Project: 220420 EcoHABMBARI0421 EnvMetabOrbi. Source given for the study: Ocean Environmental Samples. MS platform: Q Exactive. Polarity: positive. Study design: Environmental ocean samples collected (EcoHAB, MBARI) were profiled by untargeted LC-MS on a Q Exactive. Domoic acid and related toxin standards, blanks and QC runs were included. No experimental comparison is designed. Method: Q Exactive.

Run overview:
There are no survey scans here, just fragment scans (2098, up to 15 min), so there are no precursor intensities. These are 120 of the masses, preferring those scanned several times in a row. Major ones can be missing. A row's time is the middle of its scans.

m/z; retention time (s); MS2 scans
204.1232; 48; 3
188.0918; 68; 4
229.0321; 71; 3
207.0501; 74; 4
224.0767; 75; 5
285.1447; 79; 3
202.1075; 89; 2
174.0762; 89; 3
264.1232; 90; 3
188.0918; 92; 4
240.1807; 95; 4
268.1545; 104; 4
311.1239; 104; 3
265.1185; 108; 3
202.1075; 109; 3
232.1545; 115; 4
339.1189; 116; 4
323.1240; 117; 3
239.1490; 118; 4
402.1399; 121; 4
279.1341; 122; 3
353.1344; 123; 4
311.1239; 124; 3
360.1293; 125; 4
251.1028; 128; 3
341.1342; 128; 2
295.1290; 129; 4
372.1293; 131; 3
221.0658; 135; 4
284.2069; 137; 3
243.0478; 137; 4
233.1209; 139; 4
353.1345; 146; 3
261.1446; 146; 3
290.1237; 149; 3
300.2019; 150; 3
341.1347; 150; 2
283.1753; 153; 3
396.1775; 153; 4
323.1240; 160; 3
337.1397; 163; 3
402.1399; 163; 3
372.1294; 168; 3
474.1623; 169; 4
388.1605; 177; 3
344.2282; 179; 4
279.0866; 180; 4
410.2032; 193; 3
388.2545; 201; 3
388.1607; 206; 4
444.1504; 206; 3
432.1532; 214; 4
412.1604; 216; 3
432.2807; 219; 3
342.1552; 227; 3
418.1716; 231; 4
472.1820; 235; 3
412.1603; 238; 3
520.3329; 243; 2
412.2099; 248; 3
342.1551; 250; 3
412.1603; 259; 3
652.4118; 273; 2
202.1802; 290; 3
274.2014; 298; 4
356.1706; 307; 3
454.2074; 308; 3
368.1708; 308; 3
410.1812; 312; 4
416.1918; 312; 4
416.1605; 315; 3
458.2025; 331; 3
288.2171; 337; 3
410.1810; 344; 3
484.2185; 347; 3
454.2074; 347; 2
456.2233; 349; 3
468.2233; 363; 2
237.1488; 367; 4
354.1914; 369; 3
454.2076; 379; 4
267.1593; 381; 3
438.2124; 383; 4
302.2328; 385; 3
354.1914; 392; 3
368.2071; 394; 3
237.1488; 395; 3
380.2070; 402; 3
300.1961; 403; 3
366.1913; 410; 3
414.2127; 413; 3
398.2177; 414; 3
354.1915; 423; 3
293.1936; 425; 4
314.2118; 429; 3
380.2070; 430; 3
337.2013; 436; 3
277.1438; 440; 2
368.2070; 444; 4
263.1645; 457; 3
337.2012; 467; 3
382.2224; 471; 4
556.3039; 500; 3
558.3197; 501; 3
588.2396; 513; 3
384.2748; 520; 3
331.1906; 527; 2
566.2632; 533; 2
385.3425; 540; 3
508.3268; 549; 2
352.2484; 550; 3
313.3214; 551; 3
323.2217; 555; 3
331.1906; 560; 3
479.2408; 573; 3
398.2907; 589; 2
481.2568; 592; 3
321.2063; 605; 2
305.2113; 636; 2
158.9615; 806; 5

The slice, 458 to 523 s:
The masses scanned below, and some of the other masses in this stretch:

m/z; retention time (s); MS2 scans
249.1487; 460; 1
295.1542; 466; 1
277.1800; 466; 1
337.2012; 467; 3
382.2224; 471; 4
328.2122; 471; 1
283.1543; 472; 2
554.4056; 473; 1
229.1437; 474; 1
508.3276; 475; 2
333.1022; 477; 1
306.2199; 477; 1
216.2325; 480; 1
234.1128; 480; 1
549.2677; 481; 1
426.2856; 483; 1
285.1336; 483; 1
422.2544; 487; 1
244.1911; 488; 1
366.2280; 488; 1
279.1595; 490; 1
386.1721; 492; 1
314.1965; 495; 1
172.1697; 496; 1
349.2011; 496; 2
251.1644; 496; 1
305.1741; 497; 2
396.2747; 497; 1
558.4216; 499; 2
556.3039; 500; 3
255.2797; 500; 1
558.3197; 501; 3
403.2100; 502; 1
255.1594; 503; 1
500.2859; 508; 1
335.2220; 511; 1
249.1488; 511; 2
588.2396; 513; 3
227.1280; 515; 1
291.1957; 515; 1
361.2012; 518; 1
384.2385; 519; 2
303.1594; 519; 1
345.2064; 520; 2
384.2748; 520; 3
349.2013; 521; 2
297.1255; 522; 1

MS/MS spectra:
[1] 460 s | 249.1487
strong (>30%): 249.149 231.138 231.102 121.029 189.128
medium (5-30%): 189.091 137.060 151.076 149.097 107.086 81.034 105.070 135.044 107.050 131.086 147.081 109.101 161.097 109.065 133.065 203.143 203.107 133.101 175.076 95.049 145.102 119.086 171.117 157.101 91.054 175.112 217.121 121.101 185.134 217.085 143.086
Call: Neutral losses: H2O to 231.138, CH2O2 to 203.143, C2H6O to 203.107, C2H4O2 to 189.128. C15H21O3+; most likely C15H20O3 as [M+H]+. No structure assigned. Estimated probability 0.84.

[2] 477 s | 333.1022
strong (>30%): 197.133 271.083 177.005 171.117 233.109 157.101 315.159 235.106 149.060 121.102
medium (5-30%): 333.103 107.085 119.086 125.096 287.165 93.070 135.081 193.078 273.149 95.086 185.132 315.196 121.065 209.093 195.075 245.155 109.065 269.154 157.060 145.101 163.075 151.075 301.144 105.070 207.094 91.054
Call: Fragments with one fitting formula: 171.117 C13H15+, 157.101 C12H13+, 121.102 C9H13+, 119.086 C9H11+, 107.085 C8H11+.

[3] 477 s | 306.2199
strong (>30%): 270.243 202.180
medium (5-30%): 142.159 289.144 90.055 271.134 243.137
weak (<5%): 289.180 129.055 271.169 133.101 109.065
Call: Neutral losses: HCl to 270.243. Fragments with one fitting formula: 142.159 C9H20N+, 90.055 C3H8NO2+.

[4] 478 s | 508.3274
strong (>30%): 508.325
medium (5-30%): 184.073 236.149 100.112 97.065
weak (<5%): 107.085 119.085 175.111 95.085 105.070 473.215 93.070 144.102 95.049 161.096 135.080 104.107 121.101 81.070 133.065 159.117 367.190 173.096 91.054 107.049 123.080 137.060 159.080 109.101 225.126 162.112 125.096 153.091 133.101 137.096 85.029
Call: Fragments with one fitting formula: 119.085 C9H11+, 107.085 C8H11+, 100.112 C6H14N+, 97.065 C6H9O+, 95.085 C7H11+. Ranked ion formulas (unconfirmed): C28H46NO7+, score 0.86.

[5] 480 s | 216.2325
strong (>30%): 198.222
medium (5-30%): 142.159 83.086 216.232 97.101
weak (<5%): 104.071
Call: Neutral losses: H2O to 198.222. Peaks explained: 198.222 C13H28N+, 142.159 C9H20N+, 83.086 C6H11+. Tentatively the lipid SPB 13:0;O (C13H29NO, [M+H]+). Estimated probability 0.59.

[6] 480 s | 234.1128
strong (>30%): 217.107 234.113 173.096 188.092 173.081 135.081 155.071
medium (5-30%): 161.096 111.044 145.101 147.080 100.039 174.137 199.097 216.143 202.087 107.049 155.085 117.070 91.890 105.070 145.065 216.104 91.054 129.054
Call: Composition C13H16NO3+; not identified further. A better scan would help confirm this.

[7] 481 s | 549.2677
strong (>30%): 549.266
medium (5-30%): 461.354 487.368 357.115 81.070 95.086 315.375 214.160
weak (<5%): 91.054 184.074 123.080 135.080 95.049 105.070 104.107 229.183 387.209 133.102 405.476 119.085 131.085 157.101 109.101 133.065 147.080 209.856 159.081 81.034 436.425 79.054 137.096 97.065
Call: Fragments with one fitting formula: 135.080 C9H11O+, 123.080 C8H11O+, 95.086 C7H11+, 91.054 C7H7+, 81.070 C6H9+. Commonly read as 91.054 (benzyl or tropylium), though other structures fit.

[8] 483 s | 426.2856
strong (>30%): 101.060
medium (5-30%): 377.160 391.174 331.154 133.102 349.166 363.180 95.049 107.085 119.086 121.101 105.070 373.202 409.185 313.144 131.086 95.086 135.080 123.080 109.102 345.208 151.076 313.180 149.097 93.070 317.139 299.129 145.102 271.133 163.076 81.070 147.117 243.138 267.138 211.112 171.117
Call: Ion formula probably C23H40NO6+. Estimated probability 0.83.

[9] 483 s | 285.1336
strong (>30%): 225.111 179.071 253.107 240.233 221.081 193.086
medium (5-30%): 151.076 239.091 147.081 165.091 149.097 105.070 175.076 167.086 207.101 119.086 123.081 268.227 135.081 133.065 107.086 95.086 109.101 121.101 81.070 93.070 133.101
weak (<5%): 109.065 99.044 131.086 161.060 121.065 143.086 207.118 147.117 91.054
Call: Neutral losses: CH4O to 253.107, C2H6O to 239.091, C6H12O6 to 105.070. C14H21O6+; most likely C14H20O6 as [M+H]+. No structure assigned. Estimated probability 0.97.

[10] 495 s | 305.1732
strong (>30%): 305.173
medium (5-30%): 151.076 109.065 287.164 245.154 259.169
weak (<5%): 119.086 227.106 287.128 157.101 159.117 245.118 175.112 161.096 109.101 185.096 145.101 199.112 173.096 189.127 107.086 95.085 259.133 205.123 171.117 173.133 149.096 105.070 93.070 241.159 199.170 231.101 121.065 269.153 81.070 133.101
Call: Neutral losses: 2 H2O to 269.153. Ion formula probably C16H26NaO4+. Another ion of the same compound would help confirm this. Estimated probability 0.77.

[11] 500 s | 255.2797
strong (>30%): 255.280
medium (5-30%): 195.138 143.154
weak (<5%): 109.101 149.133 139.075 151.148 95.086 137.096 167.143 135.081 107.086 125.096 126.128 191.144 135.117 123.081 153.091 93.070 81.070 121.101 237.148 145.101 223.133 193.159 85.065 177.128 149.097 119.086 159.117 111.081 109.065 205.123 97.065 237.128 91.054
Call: Ion formula probably C16H35N2+. Another ion of the same compound would help confirm this.

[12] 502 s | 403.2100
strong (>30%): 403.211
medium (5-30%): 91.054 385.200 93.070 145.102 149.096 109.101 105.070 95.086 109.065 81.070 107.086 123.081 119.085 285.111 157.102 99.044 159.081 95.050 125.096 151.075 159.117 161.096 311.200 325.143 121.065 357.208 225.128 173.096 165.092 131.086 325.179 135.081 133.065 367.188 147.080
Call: Neutral losses: H2O to 385.200, 2 H2O to 367.188. Ion formula probably C21H32NaO6+. Another ion of the same compound would help confirm this. Estimated probability 0.74.

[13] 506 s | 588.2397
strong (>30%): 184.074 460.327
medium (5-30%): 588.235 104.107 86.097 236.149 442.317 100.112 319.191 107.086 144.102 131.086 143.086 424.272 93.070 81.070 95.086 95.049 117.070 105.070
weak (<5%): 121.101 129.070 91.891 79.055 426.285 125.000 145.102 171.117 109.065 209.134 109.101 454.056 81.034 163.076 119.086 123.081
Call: Fragments with one fitting formula: 144.102 C7H14NO2+, 107.086 C8H11+, 104.107 C5H14NO+, 100.112 C6H14N+, 86.097 C5H12N+. Commonly read as 104.107 (choline), though other structures fit.

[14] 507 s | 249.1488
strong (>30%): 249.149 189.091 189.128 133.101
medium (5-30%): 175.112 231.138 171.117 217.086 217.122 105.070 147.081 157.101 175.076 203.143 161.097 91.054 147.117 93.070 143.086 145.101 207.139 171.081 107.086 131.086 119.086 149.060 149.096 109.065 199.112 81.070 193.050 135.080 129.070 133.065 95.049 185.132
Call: Composition C15H21O3+; not identified further. Estimated probability 1.00.

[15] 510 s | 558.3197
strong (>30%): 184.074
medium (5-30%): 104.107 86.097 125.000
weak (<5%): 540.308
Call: Tentatively the lipid LPC 20:5;O (C28H48NO8P, [M+H]+). Estimated probability 0.67.

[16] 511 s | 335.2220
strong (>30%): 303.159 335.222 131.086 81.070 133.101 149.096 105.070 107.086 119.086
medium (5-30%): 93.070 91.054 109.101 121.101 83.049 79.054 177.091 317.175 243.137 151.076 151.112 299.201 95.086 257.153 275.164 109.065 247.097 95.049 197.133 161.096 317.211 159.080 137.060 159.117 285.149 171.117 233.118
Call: Neutral losses: H2O to 317.211, 2 H2O to 299.201. Composition C20H31O4+; not identified further. Estimated probability 1.00.

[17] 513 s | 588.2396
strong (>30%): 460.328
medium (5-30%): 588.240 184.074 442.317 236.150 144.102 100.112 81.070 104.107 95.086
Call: Fragments with one fitting formula: 144.102 C7H14NO2+, 104.107 C5H14NO+, 100.112 C6H14N+, 95.086 C7H11+, 81.070 C6H9+.

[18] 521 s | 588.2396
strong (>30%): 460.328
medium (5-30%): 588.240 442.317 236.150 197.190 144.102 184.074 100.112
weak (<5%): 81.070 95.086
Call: Fragments with one fitting formula: 144.102 C7H14NO2+, 100.112 C6H14N+.

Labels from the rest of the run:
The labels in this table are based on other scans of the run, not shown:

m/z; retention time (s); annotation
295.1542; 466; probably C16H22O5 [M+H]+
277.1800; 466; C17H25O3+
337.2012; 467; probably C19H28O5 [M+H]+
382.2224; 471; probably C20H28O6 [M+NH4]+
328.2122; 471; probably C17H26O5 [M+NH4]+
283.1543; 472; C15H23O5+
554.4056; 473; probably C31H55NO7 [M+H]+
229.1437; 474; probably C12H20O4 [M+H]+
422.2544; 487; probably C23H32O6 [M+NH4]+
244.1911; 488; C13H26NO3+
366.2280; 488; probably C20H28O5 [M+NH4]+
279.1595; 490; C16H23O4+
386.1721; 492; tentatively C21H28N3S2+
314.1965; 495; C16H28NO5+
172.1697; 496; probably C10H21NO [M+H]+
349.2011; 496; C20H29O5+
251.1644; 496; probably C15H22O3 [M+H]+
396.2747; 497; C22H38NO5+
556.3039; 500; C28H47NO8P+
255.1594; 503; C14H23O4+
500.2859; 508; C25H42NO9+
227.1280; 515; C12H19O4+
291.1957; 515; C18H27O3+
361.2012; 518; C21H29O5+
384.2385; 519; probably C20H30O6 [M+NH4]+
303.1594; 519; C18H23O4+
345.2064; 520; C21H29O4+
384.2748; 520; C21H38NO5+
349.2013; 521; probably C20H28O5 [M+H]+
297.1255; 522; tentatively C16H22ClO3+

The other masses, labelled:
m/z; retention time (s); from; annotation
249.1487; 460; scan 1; probably C15H20O3 [M+H]+
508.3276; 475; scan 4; unknown
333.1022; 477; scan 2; unknown
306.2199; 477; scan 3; unknown
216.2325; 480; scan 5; tentatively SPB 13:0;O, C13H29NO [M+H]+
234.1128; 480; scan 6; probably C13H16NO3+
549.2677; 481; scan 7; unknown
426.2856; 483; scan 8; tentatively C23H40NO6+
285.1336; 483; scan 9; probably C14H20O6 [M+H]+
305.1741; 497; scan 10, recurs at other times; tentatively C16H26NaO4+ (perhaps background, or a peak's tail)
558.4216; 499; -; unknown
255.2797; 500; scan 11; tentatively C16H35N2+
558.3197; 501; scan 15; tentatively LPC 20:5;O, C28H48NO8P [M+H]+
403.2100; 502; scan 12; tentatively C21H32NaO6+
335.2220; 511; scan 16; C20H31O4+
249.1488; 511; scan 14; C15H21O3+
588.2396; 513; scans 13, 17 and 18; unknown